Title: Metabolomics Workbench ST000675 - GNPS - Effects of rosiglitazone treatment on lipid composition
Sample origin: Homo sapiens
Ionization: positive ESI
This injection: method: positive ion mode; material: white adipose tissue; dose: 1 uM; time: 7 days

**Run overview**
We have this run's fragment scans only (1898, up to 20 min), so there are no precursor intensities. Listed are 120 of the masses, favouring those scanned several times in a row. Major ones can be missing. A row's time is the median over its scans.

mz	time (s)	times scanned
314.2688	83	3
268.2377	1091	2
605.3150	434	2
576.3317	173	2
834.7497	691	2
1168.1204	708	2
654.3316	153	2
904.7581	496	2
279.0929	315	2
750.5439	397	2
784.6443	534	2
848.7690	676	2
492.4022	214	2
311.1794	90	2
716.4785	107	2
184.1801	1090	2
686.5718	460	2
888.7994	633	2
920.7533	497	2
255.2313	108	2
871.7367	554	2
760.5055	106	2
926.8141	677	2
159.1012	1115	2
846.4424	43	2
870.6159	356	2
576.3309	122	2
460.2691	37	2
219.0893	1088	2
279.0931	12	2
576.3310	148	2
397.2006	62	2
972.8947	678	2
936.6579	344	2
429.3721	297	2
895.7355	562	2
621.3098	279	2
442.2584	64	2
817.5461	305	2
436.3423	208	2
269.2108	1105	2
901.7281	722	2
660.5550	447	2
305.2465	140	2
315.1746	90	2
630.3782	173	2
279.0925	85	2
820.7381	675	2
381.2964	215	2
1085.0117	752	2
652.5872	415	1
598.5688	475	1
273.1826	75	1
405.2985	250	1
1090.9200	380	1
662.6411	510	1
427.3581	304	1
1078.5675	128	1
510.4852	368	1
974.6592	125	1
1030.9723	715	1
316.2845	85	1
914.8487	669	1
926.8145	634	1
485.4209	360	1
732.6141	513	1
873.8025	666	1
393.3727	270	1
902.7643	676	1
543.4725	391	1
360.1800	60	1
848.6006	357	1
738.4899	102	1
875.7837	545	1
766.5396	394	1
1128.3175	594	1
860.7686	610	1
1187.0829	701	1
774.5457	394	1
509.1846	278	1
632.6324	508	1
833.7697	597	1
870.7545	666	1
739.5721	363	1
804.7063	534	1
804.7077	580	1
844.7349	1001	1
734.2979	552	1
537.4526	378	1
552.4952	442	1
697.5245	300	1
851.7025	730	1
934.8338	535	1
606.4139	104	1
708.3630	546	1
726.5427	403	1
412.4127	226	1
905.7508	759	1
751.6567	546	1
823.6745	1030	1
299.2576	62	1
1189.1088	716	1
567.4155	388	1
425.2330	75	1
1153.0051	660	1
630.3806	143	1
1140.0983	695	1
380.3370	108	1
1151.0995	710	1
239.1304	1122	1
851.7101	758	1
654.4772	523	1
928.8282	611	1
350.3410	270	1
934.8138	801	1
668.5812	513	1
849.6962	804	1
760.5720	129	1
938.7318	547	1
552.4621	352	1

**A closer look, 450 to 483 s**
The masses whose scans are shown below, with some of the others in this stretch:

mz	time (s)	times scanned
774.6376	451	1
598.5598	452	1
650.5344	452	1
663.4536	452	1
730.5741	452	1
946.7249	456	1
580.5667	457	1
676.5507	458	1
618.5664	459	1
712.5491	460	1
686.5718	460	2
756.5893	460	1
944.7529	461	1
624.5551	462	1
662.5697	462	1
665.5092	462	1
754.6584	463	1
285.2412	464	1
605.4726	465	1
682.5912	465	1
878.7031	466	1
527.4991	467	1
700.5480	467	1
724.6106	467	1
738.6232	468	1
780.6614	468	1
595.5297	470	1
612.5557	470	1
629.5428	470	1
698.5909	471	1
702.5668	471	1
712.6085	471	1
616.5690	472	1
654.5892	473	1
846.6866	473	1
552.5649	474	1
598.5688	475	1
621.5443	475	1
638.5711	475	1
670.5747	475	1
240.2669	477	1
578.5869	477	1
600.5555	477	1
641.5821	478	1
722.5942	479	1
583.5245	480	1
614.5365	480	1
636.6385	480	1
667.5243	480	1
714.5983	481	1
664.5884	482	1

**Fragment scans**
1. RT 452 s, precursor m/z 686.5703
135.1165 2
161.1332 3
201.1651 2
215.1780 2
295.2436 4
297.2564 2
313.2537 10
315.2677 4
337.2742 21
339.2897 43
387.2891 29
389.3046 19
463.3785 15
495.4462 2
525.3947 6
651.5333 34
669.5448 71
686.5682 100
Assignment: [M+NH4]+ of DG 40:6, C43H72O5 (rule-based lipid annotation).
Annotated peaks: m/z 161.1332 C12H17+ | m/z 295.2436 C22H31+ | m/z 313.2537 C22H33O+ | m/z 315.2677 C22H35O+ | m/z 337.2742 C21H37O3+ | m/z 339.2897 C21H39O3+ | m/z 387.2891 C25H39O3+ | m/z 389.3046 C25H41O3+ | m/z 463.3785 C29H51O4+ | m/z 651.5333 C43H71O4+ (loss of H2O + NH3) | m/z 669.5448 C43H73O5+ (loss of NH3) | m/z 686.5682 C43H76NO5+ precursor

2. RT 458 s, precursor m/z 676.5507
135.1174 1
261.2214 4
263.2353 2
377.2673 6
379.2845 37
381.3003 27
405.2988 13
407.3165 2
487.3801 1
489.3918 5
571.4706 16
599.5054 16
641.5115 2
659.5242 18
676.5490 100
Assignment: [M+NH4]+ of TG 38:4, C41H70O6 (rule-based lipid annotation).
Annotated peaks: m/z 261.2214 C18H29O+ | m/z 377.2673 C23H37O4+ | m/z 379.2845 C23H39O4+ | m/z 381.3003 C23H41O4+ | m/z 405.2988 C25H41O4+ | m/z 407.3165 C25H43O4+ | m/z 489.3918 C31H53O4+ (loss of C10H21NO2) | m/z 571.4706 C37H63O4+ (loss of C4H11NO2) | m/z 599.5054 C39H67O4+ (loss of C2H7NO2) | m/z 641.5115 C41H69O5+ (loss of H2O + NH3) | m/z 659.5242 C41H71O6+ (loss of NH3) | m/z 676.5490 C41H74NO6+ precursor

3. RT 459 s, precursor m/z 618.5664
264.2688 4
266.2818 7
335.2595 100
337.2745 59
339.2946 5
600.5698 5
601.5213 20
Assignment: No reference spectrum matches. Tentative formulas, best first: C36H76NO6+, score 0.70. The first would be C36H72O6 as [M+NH4]+. If C36H76NO6+: assigned product ions: 337.2745 C21H37O3+, 335.2595 C21H35O3+, 264.2688 C18H34N+.

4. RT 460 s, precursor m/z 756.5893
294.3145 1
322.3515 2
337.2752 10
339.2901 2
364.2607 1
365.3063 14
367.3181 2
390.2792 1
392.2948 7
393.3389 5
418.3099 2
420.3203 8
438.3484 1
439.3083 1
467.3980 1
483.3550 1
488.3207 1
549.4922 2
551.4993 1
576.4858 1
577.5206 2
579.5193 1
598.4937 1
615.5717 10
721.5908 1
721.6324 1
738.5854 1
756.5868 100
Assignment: C43H83NO7P+; most likely C43H82NO7P as [M+H]+. No structure assigned. Class: Glycerophospholipids.
Annotated peaks: m/z 294.3145 C20H40N+ | m/z 337.2752 C21H37O3+ | m/z 339.2901 C21H39O3+ | m/z 364.2607 C18H39NO4P+ | m/z 365.3063 C23H41O3+ | m/z 418.3099 C22H45NO4P+ | m/z 577.5206 C37H69O4+ (loss of C6H14NO3P) | m/z 598.4937 C35H69NO4P+ (loss of C8H14O3) | m/z 615.5717 C41H75O3+ (loss of C2H8NO4P) | m/z 756.5868 C43H83NO7P+ precursor

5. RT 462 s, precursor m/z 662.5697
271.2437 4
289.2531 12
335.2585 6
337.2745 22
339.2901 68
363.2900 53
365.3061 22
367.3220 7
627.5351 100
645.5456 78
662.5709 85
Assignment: diacylglycerol; DG 38:4; C41H72O5; [M+NH4]+.
Annotated peaks: m/z 271.2437 C20H31+ | m/z 289.2531 C20H33O+ | m/z 335.2585 C21H35O3+ | m/z 337.2745 C21H37O3+ | m/z 339.2901 C21H39O3+ | m/z 363.2900 C23H39O3+ | m/z 365.3061 C23H41O3+ | m/z 367.3220 C23H43O3+ | m/z 627.5351 C41H71O4+ (loss of H2O + NH3) | m/z 645.5456 C41H73O5+ (loss of NH3) | m/z 662.5709 C41H76NO5+ precursor

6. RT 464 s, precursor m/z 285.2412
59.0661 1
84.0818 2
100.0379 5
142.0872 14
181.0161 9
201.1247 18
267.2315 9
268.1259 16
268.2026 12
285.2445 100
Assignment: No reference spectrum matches. No confident formula. Precursor loses H2O to 267.2315. Low-mass fragments fit 84.0818 C5H10N+.

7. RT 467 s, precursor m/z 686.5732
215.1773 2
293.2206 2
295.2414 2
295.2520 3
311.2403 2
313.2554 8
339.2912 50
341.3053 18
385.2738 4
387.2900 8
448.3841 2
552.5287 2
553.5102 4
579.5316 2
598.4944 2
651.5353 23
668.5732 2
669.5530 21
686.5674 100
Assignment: Fragments are those of a diacylglycerol. Mass fits DG 40:6, C43H72O5, as [M+NH4]+.
Annotated peaks: m/z 339.2912 C21H39O3+ | m/z 341.3053 C21H41O3+ | m/z 385.2738 C25H37O3+ | m/z 387.2900 C25H39O3+ | m/z 579.5316 C37H71O4+ (loss of C6H5NO) | m/z 651.5353 C43H71O4+ (loss of H2O + NH3) | m/z 686.5674 C43H76NO5+ precursor

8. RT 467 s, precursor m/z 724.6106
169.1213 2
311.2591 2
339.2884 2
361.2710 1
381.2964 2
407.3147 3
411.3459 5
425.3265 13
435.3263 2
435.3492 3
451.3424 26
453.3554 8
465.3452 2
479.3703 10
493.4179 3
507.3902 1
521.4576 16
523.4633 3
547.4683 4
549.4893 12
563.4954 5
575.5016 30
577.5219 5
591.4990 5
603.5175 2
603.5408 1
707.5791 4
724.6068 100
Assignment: Best ion formula, uncertain: C43H82NO7+.
Annotated peaks: m/z 311.2591 C19H35O3+ | m/z 339.2884 C21H39O3+ | m/z 407.3147 C25H43O4+ | m/z 411.3459 C25H47O4+ | m/z 425.3265 C25H45O5+ | m/z 435.3492 C27H47O4+ | m/z 451.3424 C27H47O5+ | m/z 453.3554 C27H49O5+ | m/z 479.3703 C29H51O5+ | m/z 521.4576 C33H61O4+ | m/z 549.4893 C35H65O4+ (loss of C8H17NO3) | m/z 575.5016 C37H67O4+ (loss of C6H15NO3) | m/z 577.5219 C37H69O4+ (loss of C6H13NO3) | m/z 591.4990 C37H67O5+ (loss of C6H15NO2) | m/z 603.5175 C35H71O7+ (loss of C8H11N) | m/z 707.5791 C43H79O7+ (loss of NH3) | m/z 724.6068 C43H82NO7+ precursor

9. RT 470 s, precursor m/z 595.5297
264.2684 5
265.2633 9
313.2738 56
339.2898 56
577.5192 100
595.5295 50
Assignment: Best ion formula, uncertain: C37H71O5+.
Annotated peaks: m/z 313.2738 C19H37O3+ | m/z 339.2898 C21H39O3+ | m/z 577.5192 C37H69O4+ (loss of H2O) | m/z 595.5295 C37H71O5+ precursor

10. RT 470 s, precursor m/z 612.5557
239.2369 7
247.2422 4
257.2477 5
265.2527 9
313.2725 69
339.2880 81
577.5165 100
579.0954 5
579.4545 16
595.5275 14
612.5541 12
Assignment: diacylglycerol; DG 16:0_18:1; C37H70O5; [M+NH4]+.
Annotated peaks: m/z 239.2369 C16H31O+ | m/z 257.2477 C16H33O2+ | m/z 265.2527 C18H33O+ | m/z 313.2725 C19H37O3+ | m/z 339.2880 C21H39O3+ | m/z 577.5165 C37H69O4+ (loss of H2O + NH3) | m/z 595.5275 C37H71O5+ (loss of NH3) | m/z 612.5541 C37H74NO5+ precursor

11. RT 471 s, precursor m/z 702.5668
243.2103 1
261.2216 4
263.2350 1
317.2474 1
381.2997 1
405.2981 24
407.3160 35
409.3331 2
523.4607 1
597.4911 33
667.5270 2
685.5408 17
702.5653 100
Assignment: Ion formula C43H76NO6+; adduct and structure open.
Annotated peaks: m/z 261.2216 C18H29O+ | m/z 405.2981 C25H41O4+ | m/z 407.3160 C25H43O4+ | m/z 409.3331 C25H45O4+ | m/z 667.5270 C43H71O5+ (loss of H2O + NH3) | m/z 685.5408 C43H73O6+ (loss of NH3) | m/z 702.5653 C43H76NO6+ precursor

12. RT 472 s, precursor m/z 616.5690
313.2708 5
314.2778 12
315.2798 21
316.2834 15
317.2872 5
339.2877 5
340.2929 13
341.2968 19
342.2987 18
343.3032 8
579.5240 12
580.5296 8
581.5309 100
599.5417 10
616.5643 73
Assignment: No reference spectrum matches. Tentative formulas, best first: C40H74NO3+, score 0.30; C37H78NO3S+, score 0.09. Precursor loses H2O + NH3 to 581.5309.

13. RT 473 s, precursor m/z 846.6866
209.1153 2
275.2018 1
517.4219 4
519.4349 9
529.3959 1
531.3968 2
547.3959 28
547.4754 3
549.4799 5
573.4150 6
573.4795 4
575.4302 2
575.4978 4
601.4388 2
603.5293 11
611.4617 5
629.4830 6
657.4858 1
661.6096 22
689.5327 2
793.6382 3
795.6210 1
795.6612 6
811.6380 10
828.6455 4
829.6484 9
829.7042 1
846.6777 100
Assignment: Best ion formula, uncertain: C51H92NO8+. This scan alone may not settle the call.

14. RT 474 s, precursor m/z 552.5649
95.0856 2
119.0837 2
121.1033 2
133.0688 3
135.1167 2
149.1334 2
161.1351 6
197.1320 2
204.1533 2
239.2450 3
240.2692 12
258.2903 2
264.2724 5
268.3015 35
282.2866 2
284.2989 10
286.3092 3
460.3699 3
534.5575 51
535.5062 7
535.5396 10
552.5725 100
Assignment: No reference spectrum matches. No confident formula. Precursor loses NH3 to 535.5396, H2O to 534.5575.

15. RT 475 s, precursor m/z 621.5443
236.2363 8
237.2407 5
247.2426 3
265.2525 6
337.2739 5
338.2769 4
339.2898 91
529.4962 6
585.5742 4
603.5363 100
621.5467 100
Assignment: Ion formula C39H73O5+; adduct and structure open. Another ion of the same compound would help confirm this.
Annotated peaks: m/z 265.2525 C18H33O+ | m/z 337.2739 C21H37O3+ | m/z 339.2898 C21H39O3+ | m/z 529.4962 C36H65O2+ (loss of C3H8O3) | m/z 603.5363 C39H71O4+ (loss of H2O) | m/z 621.5467 C39H73O5+ precursor

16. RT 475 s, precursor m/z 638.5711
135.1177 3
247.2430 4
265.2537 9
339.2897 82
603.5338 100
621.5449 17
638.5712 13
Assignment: Level 3: DG 18:1_18:1 | C39H72O5 | [M+NH4]+.
Annotated peaks: m/z 247.2430 C18H31+ | m/z 265.2537 C18H33O+ | m/z 339.2897 C21H39O3+ | m/z 603.5338 C39H71O4+ (loss of H2O + NH3) | m/z 621.5449 C39H73O5+ (loss of NH3) | m/z 638.5712 C39H76NO5+ precursor

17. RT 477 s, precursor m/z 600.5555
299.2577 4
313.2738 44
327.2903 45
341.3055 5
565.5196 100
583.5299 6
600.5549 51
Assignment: Fragments are those of a diacylglycerol. Mass fits DG 16:0_17:0, C36H70O5, as [M+NH4]+.
Annotated peaks: m/z 299.2577 C18H35O3+ | m/z 313.2738 C19H37O3+ | m/z 327.2903 C20H39O3+ | m/z 341.3055 C21H41O3+ | m/z 565.5196 C36H69O4+ (loss of H2O + NH3) | m/z 583.5299 C36H71O5+ (loss of NH3) | m/z 600.5549 C36H74NO5+ precursor

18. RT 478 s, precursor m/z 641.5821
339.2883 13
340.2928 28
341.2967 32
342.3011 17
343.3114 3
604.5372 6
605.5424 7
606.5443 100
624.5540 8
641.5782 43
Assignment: Ion formula C38H77N2O5+; adduct and structure open. Another ion of the same compound would help confirm this.
Annotated peaks: m/z 339.2883 C21H39O3+ | m/z 341.2967 C23H37N2+ | m/z 342.3011 C20H40NO3+ | m/z 606.5443 C38H72NO4+ (loss of H2O + NH3) | m/z 624.5540 C38H74NO5+ (loss of NH3) | m/z 641.5782 C38H77N2O5+ precursor

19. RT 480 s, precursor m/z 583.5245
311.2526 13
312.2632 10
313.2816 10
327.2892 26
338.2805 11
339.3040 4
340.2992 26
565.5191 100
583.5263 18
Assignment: Comes out with scan 17, and together they fit one molecule, C36H70O5, as [M+NH4]+ there and [M+H]+ here. So this ion is probably C36H71O5+.
Annotated peaks: m/z 327.2892 C20H39O3+ | m/z 565.5191 C36H69O4+ (loss of H2O) | m/z 583.5263 C36H71O5+ precursor

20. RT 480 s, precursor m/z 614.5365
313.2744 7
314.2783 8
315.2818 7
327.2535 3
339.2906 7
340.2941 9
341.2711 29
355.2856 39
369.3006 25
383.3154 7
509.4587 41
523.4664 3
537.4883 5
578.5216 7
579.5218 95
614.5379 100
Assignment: Ion formula C36H72NO6+; adduct and structure open. Class: Glycerolipids.
Annotated peaks: m/z 313.2744 C19H37O3+ | m/z 339.2906 C21H39O3+ | m/z 341.2711 C20H37O4+ | m/z 355.2856 C21H39O4+ | m/z 369.3006 C22H41O4+ | m/z 383.3154 C23H43O4+ | m/z 509.4587 C32H61O4+ (loss of C4H11NO2) | m/z 537.4883 C34H65O4+ (loss of C2H7NO2) | m/z 614.5379 C36H72NO6+ precursor

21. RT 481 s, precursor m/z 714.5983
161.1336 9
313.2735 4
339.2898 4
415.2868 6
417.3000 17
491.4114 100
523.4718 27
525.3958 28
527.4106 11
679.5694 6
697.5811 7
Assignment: Best ion formula, uncertain: C43H81NNaO5+. Another ion of the same compound would help confirm this.
Annotated peaks: m/z 161.1336 C12H17+ | m/z 417.3000 C24H42NaO4+ | m/z 491.4114 C31H55O4+ | m/z 527.4106 C32H56NaO4+ (loss of C11H25NO)

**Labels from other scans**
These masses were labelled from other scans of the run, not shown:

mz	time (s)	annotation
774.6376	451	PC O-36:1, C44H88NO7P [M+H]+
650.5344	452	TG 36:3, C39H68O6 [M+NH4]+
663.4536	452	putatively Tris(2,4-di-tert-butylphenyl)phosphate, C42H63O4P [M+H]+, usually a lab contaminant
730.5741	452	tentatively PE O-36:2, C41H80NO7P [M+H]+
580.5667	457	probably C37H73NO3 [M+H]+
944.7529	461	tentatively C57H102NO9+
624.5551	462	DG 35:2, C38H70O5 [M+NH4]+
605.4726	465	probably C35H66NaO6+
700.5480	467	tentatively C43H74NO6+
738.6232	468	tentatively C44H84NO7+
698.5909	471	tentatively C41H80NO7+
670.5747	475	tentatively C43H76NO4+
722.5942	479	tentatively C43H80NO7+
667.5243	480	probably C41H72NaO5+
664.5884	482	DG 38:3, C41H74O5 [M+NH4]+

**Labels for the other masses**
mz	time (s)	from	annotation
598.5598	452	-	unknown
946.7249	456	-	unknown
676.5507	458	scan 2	TG 38:4, C41H70O6 [M+NH4]+
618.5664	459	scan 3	unknown
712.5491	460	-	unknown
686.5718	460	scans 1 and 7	DG 40:6, C43H72O5 [M+NH4]+
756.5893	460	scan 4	probably C43H82NO7P [M+H]+
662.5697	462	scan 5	DG 38:4, C41H72O5 [M+NH4]+
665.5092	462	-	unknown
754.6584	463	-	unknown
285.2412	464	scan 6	unknown
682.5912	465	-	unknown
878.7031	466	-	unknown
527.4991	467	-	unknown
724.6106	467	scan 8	tentatively C43H82NO7+
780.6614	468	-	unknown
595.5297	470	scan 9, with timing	probably [M+H]+ of the molecule that gives 612.5557 (DG 16:0_18:1)
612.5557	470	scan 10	DG 16:0_18:1, C37H70O5 [M+NH4]+
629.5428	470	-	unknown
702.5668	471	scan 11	C43H76NO6+
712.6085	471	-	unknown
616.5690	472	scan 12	unknown
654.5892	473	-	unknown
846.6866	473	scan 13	tentatively C51H92NO8+
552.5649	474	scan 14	unknown
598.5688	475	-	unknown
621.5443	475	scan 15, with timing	probably [M+H]+ of the molecule that gives 638.5711 (DG 18:1_18:1)
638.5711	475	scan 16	DG 18:1_18:1, C39H72O5 [M+NH4]+
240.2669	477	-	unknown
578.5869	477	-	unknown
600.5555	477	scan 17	DG 16:0_17:0, C36H70O5 [M+NH4]+
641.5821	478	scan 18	probably C38H77N2O5+
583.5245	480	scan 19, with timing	probably [M+H]+ of the molecule that gives 600.5555 (DG 16:0_17:0)
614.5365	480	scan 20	C36H72NO6+
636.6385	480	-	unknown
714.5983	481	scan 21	tentatively C43H81NNaO5+

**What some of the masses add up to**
- At 470 s, 2 masses probably come from one molecule, DG 16:0_18:1 (C37H70O5): 612.5557 [M+NH4]+ and 595.5297 [M+H]+.
- At 475 s, 2 masses probably come from one molecule, DG 18:1_18:1 (C39H72O5): 638.5711 [M+NH4]+ and 621.5443 [M+H]+.
- At 477 s, 2 masses probably come from one molecule, DG 16:0_17:0 (C36H70O5): 600.5555 [M+NH4]+ and 583.5245 [M+H]+.